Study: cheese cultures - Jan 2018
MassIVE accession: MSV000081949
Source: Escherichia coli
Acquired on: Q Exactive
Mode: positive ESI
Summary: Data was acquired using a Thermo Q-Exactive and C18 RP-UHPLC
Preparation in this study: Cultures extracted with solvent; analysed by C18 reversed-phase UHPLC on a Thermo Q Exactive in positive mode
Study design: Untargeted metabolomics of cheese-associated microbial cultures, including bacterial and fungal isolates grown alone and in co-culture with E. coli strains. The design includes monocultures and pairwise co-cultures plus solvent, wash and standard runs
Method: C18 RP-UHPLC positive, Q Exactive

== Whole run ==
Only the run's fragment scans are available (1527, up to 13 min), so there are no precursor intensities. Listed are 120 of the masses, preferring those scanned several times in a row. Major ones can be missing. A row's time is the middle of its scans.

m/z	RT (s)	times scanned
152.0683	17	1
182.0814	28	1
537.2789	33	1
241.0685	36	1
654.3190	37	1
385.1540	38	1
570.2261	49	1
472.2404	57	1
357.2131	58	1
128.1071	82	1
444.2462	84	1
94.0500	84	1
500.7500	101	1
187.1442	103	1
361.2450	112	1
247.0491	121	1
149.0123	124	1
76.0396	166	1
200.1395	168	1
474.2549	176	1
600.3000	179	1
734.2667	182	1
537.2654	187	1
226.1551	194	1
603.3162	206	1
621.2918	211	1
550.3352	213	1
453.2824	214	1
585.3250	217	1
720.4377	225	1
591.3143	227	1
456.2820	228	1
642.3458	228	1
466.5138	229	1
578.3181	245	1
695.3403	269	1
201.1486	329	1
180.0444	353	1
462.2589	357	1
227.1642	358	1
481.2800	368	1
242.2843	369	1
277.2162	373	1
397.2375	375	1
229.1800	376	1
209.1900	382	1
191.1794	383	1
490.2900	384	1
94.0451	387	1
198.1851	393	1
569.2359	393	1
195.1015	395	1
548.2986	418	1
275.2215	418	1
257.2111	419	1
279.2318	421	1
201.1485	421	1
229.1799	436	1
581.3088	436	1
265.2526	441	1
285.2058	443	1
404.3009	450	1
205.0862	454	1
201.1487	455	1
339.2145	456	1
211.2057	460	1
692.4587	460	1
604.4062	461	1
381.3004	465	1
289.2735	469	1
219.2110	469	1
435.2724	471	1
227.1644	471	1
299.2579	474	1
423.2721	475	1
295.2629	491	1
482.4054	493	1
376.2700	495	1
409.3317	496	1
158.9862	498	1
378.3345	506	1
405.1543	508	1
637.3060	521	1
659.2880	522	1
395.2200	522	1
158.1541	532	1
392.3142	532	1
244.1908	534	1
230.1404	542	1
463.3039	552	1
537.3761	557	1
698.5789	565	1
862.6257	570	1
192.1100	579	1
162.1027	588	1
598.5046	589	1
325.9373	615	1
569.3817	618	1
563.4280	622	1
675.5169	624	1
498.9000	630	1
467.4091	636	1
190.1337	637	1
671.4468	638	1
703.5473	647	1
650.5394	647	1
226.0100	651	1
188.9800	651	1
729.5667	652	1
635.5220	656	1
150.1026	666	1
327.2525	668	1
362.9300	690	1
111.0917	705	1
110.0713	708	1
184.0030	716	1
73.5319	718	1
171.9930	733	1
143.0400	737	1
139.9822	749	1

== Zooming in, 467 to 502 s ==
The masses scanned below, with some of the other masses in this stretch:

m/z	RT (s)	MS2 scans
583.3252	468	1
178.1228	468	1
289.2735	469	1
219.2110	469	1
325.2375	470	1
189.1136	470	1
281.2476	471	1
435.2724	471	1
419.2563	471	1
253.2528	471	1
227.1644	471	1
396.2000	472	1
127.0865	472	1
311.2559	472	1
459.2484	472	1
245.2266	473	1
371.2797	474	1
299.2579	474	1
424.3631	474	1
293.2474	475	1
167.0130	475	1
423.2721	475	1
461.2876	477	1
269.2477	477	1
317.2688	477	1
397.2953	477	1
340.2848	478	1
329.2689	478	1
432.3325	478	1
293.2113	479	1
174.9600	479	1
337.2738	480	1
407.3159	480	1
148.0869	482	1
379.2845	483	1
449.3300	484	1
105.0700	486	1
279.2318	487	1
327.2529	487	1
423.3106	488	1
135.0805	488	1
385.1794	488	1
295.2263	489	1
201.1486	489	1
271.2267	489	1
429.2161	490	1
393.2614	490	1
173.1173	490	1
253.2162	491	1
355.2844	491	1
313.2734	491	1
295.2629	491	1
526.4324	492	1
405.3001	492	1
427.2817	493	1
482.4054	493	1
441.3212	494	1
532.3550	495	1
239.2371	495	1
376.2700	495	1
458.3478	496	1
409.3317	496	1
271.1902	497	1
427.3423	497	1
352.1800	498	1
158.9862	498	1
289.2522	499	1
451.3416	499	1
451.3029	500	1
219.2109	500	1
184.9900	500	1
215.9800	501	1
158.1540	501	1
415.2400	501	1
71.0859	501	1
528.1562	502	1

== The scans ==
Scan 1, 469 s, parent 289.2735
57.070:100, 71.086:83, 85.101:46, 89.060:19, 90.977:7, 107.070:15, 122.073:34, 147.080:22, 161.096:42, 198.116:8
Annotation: Likely formula C17H36O3 ([M+H]+, ion C17H37O3+).
Structure candidates for C17H36O3 [M+H]+, most likely first: 28% 2-(2-tridecoxyethoxy)ethanol, CCCCCCCCCCCCCOCCOCCO; 6% 2-[2-(11-methyldodecoxy)ethoxy]ethanol, CC(C)CCCCCCCCCCOCCOCCO; 3% CCC(C)CCCCCCCCCOCCOCCO (in silico); 63% other
Annotated peaks: 57.070 = C4H9+; 71.086 = C5H11+; 85.101 = C6H13+; 107.070 = C4H11O3+

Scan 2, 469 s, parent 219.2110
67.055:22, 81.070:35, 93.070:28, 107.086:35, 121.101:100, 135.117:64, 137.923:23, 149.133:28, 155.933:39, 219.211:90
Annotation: The ion is C16H27+.
Annotated peaks: 67.055 = C5H7+; 81.070 = C6H9+; 93.070 = C7H9+; 107.086 = C8H11+; 121.101 = C9H13+ (loss of C7H14); 135.117 = C10H15+ (loss of C6H12); 149.133 = C11H17+ (loss of C5H10); 219.211 = C16H27+ (precursor)

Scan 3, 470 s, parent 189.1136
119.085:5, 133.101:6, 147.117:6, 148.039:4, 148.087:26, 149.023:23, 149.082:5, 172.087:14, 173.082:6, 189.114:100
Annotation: The ion is C10H13N4+.
Annotated peaks: 148.087 = C8H10N3+ (loss of C2H3N); 149.082 = C7H9N4+ (loss of C3H4); 172.087 = C10H10N3+ (loss of NH3); 173.082 = C9H9N4+ (loss of CH4); 189.114 = C10H13N4+ (precursor)

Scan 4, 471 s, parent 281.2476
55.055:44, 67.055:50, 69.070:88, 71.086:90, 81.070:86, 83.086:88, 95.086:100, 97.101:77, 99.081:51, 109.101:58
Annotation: The ion is C18H33O2+.
Annotated peaks: 55.055 = C4H7+; 67.055 = C5H7+; 69.070 = C5H9+; 71.086 = C5H11+; 81.070 = C6H9+; 83.086 = C6H11+; 95.086 = C7H11+; 97.101 = C7H13+; 99.081 = C6H11O+; 109.101 = C8H13+

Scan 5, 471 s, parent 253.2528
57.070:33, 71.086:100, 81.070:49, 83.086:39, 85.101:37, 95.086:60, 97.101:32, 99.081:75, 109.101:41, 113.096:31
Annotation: The ion is C17H33O+.
Annotated peaks: 57.070 = C4H9+; 71.086 = C5H11+; 81.070 = C6H9+; 83.086 = C6H11+; 85.101 = C6H13+; 95.086 = C7H11+; 97.101 = C7H13+; 99.081 = C6H11O+; 109.101 = C8H13+; 113.096 = C7H13O+

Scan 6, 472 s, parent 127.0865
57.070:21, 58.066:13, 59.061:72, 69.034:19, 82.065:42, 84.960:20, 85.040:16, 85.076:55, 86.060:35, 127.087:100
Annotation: The ion is C6H11N2O+.
Annotated peaks: 57.070 = C4H9+ (loss of C2H2N2O); 58.066 = C3H8N+ (loss of C3H3NO); 59.061 = C2H7N2+ (loss of C4H4O); 69.034 = C4H5O+ (loss of C2H6N2); 82.065 = C5H8N+ (loss of CH3NO); 85.040 = C3H5N2O+ (loss of C3H6); 85.076 = C4H9N2+ (loss of C2H2O); 86.060 = C4H8NO+ (loss of C2H3N); 127.087 = C6H11N2O+ (precursor)

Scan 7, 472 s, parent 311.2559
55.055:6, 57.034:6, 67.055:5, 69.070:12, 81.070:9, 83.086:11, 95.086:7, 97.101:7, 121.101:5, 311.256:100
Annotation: Elutes with scan 1, and together they fit one molecule, C17H36O3, as [M+H]+ there and [M+Na]+ here. That would make the ion C17H36NaO3+.
Annotated peaks: 55.055 = C4H7+; 57.034 = C3H5O+; 67.055 = C5H7+; 69.070 = C5H9+; 81.070 = C6H9+; 83.086 = C6H11+; 95.086 = C7H11+; 97.101 = C7H13+; 121.101 = C9H13+; 311.256 = C17H36NaO3+ (precursor)

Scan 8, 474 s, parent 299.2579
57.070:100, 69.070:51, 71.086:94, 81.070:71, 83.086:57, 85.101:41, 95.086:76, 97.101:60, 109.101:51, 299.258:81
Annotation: The ion is C18H35O3+.
Annotated peaks: 57.070 = C4H9+; 69.070 = C5H9+; 71.086 = C5H11+; 81.070 = C6H9+; 83.086 = C6H11+; 85.101 = C6H13+; 95.086 = C7H11+; 97.101 = C7H13+; 109.101 = C8H13+; 299.258 = C18H35O3+ (precursor)

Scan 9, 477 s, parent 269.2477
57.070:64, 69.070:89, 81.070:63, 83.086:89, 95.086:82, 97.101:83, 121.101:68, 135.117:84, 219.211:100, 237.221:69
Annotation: The ion is C17H33O2+.
Structure candidates for C17H34O3 [M+H-H2O]+, most likely first: 7% methyl 7-hydroxyhexadecanoate, CCCCCCCCCC(O)CCCCCC(=O)OC; 7% methyl 10-hydroxyhexadecanoate, CCCCCCC(O)CCCCCCCCC(=O)OC; 6% methyl 8-hydroxyhexadecanoate, CCCCCCCCC(O)CCCCCCC(=O)OC; 5% methyl 6-hydroxyhexadecanoate, CCCCCCCCCCC(O)CCCCC(=O)OC; 3% methyl 9-hydroxyhexadecanoate, CCCCCCCC(O)CCCCCCCC(=O)OC; 72% other
Annotated peaks: 57.070 = C4H9+; 69.070 = C5H9+; 81.070 = C6H9+; 83.086 = C6H11+; 95.086 = C7H11+; 97.101 = C7H13+; 121.101 = C9H13+; 135.117 = C10H15+; 219.211 = C16H27+; 237.221 = C16H29O+ (loss of CH4O)

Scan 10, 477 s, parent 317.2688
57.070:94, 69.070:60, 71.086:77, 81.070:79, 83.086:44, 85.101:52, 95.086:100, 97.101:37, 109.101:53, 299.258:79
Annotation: A weak lead: MG 15:0, C18H36O4, [M+H]+.
Annotated peaks: 57.070 = C4H9+; 69.070 = C5H9+; 71.086 = C5H11+; 81.070 = C6H9+; 83.086 = C6H11+; 85.101 = C6H13+; 95.086 = C7H11+; 97.101 = C7H13+; 109.101 = C8H13+; 299.258 = C18H35O3+ (loss of H2O)

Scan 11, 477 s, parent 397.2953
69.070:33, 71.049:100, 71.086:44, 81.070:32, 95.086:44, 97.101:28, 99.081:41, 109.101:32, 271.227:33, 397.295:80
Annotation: The ion is C23H41O5+.
Annotated peaks: 69.070 = C5H9+; 71.049 = C4H7O+; 71.086 = C5H11+; 81.070 = C6H9+; 95.086 = C7H11+; 97.101 = C7H13+; 99.081 = C6H11O+; 109.101 = C8H13+; 271.227 = C16H31O3+; 397.295 = C23H41O5+ (precursor)

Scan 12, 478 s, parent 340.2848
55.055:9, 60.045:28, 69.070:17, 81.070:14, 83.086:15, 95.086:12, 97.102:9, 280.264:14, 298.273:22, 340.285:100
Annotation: The ion is C20H38NO3+.
Annotated peaks: 55.055 = C4H7+; 60.045 = C2H6NO+; 69.070 = C5H9+; 81.070 = C6H9+; 83.086 = C6H11+; 95.086 = C7H11+; 97.102 = C7H13+; 280.264 = C18H34NO+ (loss of C2H4O2); 298.273 = C18H36NO2+ (loss of C2H2O); 340.285 = C20H38NO3+ (precursor)

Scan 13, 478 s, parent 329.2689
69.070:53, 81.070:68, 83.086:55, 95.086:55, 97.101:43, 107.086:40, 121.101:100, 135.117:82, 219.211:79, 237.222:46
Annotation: Likely formula C19H36O4 ([M+H]+, ion C19H37O4+).
Annotated peaks: 69.070 = C5H9+; 81.070 = C6H9+; 83.086 = C6H11+; 95.086 = C7H11+; 97.101 = C7H13+; 107.086 = C8H11+; 121.101 = C9H13+; 135.117 = C10H15+; 219.211 = C16H27+; 237.222 = C16H29O+ (loss of C3H8O3)

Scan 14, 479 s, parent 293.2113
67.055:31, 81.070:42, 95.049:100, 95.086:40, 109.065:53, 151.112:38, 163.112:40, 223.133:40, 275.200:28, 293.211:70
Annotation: The ion is C18H29O3+. Class: Fatty Acyls.
Annotated peaks: 67.055 = C5H7+; 81.070 = C6H9+; 95.049 = C6H7O+; 95.086 = C7H11+; 109.065 = C7H9O+; 151.112 = C10H15O+; 163.112 = C11H15O+; 223.133 = C13H19O3+ (loss of C5H10); 275.200 = C18H27O2+ (loss of H2O); 293.211 = C18H29O3+ (precursor)

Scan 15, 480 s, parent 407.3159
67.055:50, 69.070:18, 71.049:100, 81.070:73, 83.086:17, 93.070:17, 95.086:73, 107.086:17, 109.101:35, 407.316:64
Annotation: The ion is C25H43O4+.
Annotated peaks: 67.055 = C5H7+; 69.070 = C5H9+; 71.049 = C4H7O+; 81.070 = C6H9+; 83.086 = C6H11+; 93.070 = C7H9+; 95.086 = C7H11+; 107.086 = C8H11+; 109.101 = C8H13+; 407.316 = C25H43O4+ (precursor)

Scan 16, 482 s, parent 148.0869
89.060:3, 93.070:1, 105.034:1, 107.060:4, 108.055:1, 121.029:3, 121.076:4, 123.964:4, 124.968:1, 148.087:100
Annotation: The ion is C8H10N3+.
Annotated peaks: 93.070 = C7H9+ (loss of CHN3); 107.060 = C6H7N2+ (loss of C2H3N); 108.055 = C5H6N3+ (loss of C3H4); 121.076 = C7H9N2+ (loss of HCN); 148.087 = C8H10N3+ (precursor)

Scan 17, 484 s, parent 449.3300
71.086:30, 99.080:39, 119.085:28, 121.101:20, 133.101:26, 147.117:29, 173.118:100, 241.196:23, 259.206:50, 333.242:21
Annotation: Candidate ion formulas, none certain: C24H49O5S+ 0.22. By mass alone: 173.118 C9H17O3+, 147.117 C11H15+, 133.101 C10H13+, 121.101 C9H13+, 119.085 C9H11+, 99.080 C6H11O+, 71.086 C5H11+.

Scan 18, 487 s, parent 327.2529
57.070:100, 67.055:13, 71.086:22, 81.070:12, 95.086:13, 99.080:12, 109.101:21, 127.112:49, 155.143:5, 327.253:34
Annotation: The ion is C19H35O4+.
Annotated peaks: 57.070 = C4H9+; 67.055 = C5H7+; 71.086 = C5H11+; 81.070 = C6H9+; 95.086 = C7H11+; 99.080 = C6H11O+; 109.101 = C8H13+; 127.112 = C8H15O+; 155.143 = C10H19O+; 327.253 = C19H35O4+ (precursor)

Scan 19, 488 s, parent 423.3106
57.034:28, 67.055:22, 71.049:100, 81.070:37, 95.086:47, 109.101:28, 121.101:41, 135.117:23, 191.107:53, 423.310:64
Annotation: Tentative composition C25H43O5+.
Annotated peaks: 57.034 = C3H5O+; 67.055 = C5H7+; 71.049 = C4H7O+; 81.070 = C6H9+; 95.086 = C7H11+; 109.101 = C8H13+; 121.101 = C9H13+; 135.117 = C10H15+; 191.107 = C12H15O2+; 423.310 = C25H43O5+ (precursor)

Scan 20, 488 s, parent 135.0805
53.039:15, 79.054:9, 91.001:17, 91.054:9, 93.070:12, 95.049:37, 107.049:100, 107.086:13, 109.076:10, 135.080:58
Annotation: The ion is C9H11O+. Class: Phenol ethers.
Annotated peaks: 53.039 = C4H5+ (loss of C5H6O); 79.054 = C6H7+ (loss of C3H4O); 91.054 = C7H7+ (loss of C2H4O); 93.070 = C7H9+ (loss of C2H2O); 95.049 = C6H7O+ (loss of C3H4); 107.049 = C7H7O+ (loss of C2H4); 107.086 = C8H11+ (loss of CO); 135.080 = C9H11O+ (precursor)

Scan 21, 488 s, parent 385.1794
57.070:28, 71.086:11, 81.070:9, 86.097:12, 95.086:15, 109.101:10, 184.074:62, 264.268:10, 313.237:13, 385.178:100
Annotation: Candidate ion formulas, none certain: C21H26ClN4O+ 0.40. By mass alone: 109.101 C8H13+, 95.086 C7H11+, 86.097 C5H12N+, 81.070 C6H9+, 71.086 C5H11+, 57.070 C4H9+.

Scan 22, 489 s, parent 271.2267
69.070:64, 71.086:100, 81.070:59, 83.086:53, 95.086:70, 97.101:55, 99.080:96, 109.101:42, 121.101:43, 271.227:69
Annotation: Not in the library, but it fragments like FA 18:2;O offset by -26.0157 = -C2H2. Formula C16H30O3, [M+H]+. Likely change: C2H2 fewer. The link is tentative.
Annotated peaks: 69.070 = C5H9+; 71.086 = C5H11+; 81.070 = C6H9+; 83.086 = C6H11+; 95.086 = C7H11+; 97.101 = C7H13+; 99.080 = C6H11O+; 109.101 = C8H13+; 121.101 = C9H13+; 271.227 = C16H31O3+ (precursor)

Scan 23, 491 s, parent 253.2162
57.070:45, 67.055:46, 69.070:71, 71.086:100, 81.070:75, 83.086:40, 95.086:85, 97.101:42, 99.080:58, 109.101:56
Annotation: Elutes with scan 22, and the two masses fit one molecule, C16H30O3, as [M+H]+ there and [M+H-H2O]+ here. So this ion is probably C16H29O2+.
Annotated peaks: 57.070 = C4H9+; 67.055 = C5H7+; 69.070 = C5H9+; 71.086 = C5H11+; 81.070 = C6H9+; 83.086 = C6H11+; 95.086 = C7H11+; 97.101 = C7H13+; 99.080 = C6H11O+; 109.101 = C8H13+

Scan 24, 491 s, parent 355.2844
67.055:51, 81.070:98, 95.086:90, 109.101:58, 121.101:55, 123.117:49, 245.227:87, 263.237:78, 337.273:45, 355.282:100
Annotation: MG 18:2, C21H38O4, [M+H]+ (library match).
Annotated peaks: 81.070 = C6H9+; 95.086 = C7H11+; 109.101 = C8H13+; 121.101 = C9H13+; 123.117 = C9H15+; 245.227 = C18H29+; 263.237 = C18H31O+ (loss of C3H8O3); 337.273 = C21H37O3+ (loss of H2O); 355.282 = C21H39O4+ (precursor)

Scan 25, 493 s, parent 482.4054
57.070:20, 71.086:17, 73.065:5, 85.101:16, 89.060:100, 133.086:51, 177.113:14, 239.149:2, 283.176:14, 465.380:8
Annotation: Likely formula C25H52O7 ([M+NH4]+, ion C25H56NO7+).
Annotated peaks: 57.070 = C4H9+; 71.086 = C5H11+; 73.065 = C4H9O+; 85.101 = C6H13+; 283.176 = C12H27O7+; 465.380 = C25H53O7+ (loss of NH3)

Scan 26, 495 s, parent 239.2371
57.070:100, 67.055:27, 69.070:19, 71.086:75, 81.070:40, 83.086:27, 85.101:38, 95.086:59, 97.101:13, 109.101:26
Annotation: The ion is C16H31O+.
Annotated peaks: 57.070 = C4H9+; 67.055 = C5H7+; 69.070 = C5H9+; 71.086 = C5H11+; 81.070 = C6H9+; 83.086 = C6H11+; 85.101 = C6H13+; 95.086 = C7H11+; 97.101 = C7H13+; 109.101 = C8H13+

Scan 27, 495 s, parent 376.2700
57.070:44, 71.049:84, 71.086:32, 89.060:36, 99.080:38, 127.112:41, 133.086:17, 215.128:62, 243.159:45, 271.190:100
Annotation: Tentative composition C19H38NO6+.
Annotated peaks: 57.070 = C4H9+; 71.049 = C4H7O+; 71.086 = C5H11+; 89.060 = C4H9O2+; 99.080 = C6H11O+; 127.112 = C8H15O+; 133.086 = C6H13O3+; 215.128 = C11H19O4+; 243.159 = C13H23O4+; 271.190 = C15H27O4+

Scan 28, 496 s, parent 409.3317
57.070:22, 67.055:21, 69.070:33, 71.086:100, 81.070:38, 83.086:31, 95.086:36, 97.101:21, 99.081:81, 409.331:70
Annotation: The ion is C25H45O4+.
Annotated peaks: 57.070 = C4H9+; 67.055 = C5H7+; 69.070 = C5H9+; 71.086 = C5H11+; 81.070 = C6H9+; 83.086 = C6H11+; 95.086 = C7H11+; 97.101 = C7H13+; 99.081 = C6H11O+; 409.331 = C25H45O4+ (precursor)

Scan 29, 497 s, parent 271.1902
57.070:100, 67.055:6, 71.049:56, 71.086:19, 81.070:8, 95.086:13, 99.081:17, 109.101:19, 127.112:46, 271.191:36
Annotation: The ion is C15H27O4+.
Annotated peaks: 57.070 = C4H9+; 67.055 = C5H7+; 71.049 = C4H7O+; 71.086 = C5H11+; 81.070 = C6H9+; 95.086 = C7H11+; 99.081 = C6H11O+; 109.101 = C8H13+; 127.112 = C8H15O+; 271.191 = C15H27O4+ (precursor)

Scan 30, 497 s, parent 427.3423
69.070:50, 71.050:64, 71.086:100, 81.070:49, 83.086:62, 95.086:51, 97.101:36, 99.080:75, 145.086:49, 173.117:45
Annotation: Tentative composition C25H47O5+.
Annotated peaks: 69.070 = C5H9+; 71.050 = C4H7O+; 71.086 = C5H11+; 81.070 = C6H9+; 83.086 = C6H11+; 95.086 = C7H11+; 97.101 = C7H13+; 99.080 = C6H11O+; 145.086 = C7H13O3+; 173.117 = C9H17O3+

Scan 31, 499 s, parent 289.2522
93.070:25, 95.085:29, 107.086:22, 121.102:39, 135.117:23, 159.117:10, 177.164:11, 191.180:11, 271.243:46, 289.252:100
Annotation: The ion is C20H33O+.
Annotated peaks: 93.070 = C7H9+; 95.085 = C7H11+; 107.086 = C8H11+; 121.102 = C9H13+; 135.117 = C10H15+; 159.117 = C12H15+; 177.164 = C13H21+; 191.180 = C14H23+ (loss of C6H10O); 271.243 = C20H31+ (loss of H2O); 289.252 = C20H33O+ (precursor)

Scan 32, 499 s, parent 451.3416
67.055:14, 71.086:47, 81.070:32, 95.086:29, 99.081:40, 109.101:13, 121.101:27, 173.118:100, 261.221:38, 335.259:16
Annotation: Tentative composition C27H47O5+.
Annotated peaks: 67.055 = C5H7+; 71.086 = C5H11+; 81.070 = C6H9+; 95.086 = C7H11+; 99.081 = C6H11O+; 109.101 = C8H13+; 121.101 = C9H13+; 173.118 = C9H17O3+; 261.221 = C18H29O+; 335.259 = C21H35O3+

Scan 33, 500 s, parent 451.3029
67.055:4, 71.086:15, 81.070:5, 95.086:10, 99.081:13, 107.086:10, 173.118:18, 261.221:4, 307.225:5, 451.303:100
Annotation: Likely formula C24H44O6 ([M+Na]+, ion C24H44NaO6+). A better scan would help confirm this.
Structure candidates for C24H44O6 [M+Na]+, most likely first: 26% Sorbitan monooleate, CCCCCCCCC=CCCCCCCCC(=O)OCC(O)C1OCC(O)C1O; 74% other
Annotated peaks: 67.055 = C5H7+; 71.086 = C5H11+; 81.070 = C6H9+; 95.086 = C7H11+; 99.081 = C6H11O+; 107.086 = C8H11+; 173.118 = C9H17O3+; 261.221 = C18H29O+; 307.225 = C17H32NaO3+; 451.303 = C24H44NaO6+ (precursor)

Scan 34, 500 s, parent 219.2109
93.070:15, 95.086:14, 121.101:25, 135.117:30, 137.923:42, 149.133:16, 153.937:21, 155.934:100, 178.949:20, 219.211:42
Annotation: The ion is C16H27+. Some main peaks are unassigned, so the spectrum may be mixed.

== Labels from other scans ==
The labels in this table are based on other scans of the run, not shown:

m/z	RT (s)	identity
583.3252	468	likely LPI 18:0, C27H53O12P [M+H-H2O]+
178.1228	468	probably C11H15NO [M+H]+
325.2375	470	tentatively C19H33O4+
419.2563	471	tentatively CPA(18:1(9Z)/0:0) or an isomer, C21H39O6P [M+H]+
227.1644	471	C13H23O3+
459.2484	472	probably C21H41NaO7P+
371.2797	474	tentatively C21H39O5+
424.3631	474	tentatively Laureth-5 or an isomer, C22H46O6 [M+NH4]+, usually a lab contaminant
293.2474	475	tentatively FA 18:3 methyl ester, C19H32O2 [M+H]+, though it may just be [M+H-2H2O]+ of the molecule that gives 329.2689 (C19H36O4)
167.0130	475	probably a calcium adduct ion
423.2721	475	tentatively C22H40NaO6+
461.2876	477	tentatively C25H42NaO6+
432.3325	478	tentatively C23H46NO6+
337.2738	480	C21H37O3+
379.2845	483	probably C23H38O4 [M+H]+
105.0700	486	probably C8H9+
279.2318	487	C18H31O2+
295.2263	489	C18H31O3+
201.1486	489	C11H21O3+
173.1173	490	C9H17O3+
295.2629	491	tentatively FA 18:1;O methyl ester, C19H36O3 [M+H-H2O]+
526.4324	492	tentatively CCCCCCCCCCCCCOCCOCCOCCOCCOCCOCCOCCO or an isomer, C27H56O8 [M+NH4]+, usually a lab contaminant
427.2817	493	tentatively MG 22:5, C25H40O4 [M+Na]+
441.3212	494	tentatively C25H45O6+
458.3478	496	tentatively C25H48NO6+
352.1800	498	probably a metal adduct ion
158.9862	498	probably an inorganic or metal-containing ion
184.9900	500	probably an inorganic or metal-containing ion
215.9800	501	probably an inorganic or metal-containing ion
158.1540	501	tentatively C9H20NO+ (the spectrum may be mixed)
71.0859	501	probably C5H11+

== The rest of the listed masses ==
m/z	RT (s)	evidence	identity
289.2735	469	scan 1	probably C17H36O3 [M+H]+
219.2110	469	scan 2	C16H27+
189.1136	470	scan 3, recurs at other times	C10H13N4+ (perhaps background, or a peak's tail)
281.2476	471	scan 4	C18H33O2+
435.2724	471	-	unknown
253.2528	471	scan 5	C17H33O+
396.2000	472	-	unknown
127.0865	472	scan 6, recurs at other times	C6H11N2O+ (perhaps background, or a peak's tail)
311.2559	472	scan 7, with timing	probably [M+Na]+ of the molecule that gives 289.2735 (C17H36O3)
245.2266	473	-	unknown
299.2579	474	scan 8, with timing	probably [M+H-H2O]+ of the molecule that gives 317.2688 (tentatively MG 15:0)
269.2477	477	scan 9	C17H33O2+
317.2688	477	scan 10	tentatively MG 15:0, C18H36O4 [M+H]+
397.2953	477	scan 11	C23H41O5+
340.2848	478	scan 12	C20H38NO3+
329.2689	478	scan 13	probably C19H36O4 [M+H]+
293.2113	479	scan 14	C18H29O3+
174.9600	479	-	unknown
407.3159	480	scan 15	C25H43O4+
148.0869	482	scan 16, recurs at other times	C8H10N3+ (perhaps background, or a peak's tail)
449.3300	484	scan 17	unknown
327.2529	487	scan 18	C19H35O4+
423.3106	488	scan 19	tentatively C25H43O5+
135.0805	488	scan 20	C9H11O+
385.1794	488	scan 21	unknown
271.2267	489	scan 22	probably C16H30O3 [M+H]+
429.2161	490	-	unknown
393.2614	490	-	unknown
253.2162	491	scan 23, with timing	probably [M+H-H2O]+ of the molecule that gives 271.2267 (C16H30O3)
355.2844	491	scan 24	putatively MG 18:2, C21H38O4 [M+H]+
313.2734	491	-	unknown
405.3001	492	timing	probably [M+H]+ of the molecule that gives 427.2817 (tentatively MG 22:5)
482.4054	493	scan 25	probably C25H52O7 [M+NH4]+
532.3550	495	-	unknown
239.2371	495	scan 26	C16H31O+
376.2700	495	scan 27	tentatively C19H38NO6+
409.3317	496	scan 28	C25H45O4+
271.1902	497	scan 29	C15H27O4+
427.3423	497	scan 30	tentatively C25H47O5+
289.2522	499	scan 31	C20H33O+
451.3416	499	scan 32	tentatively C27H47O5+
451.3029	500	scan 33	probably C24H44O6 [M+Na]+
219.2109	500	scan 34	probably C16H27+ (the spectrum may be mixed)
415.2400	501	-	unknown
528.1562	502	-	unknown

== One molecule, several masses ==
- At 469 s, 2 masses probably come from one molecule, C17H36O3: 289.2735 [M+H]+ and 311.2559 [M+Na]+.
- At 477 s, 2 masses probably come from one molecule, tentatively MG 15:0 (C18H36O4): 317.2688 [M+H]+ and 299.2579 [M+H-H2O]+.
- At 489 s, 2 masses probably come from one molecule, C16H30O3: 271.2267 [M+H]+ and 253.2162 [M+H-H2O]+.
- At 493 s, 2 masses probably come from one molecule, tentatively MG 22:5 (C25H40O4): 427.2817 [M+Na]+ and 405.3001 [M+H]+.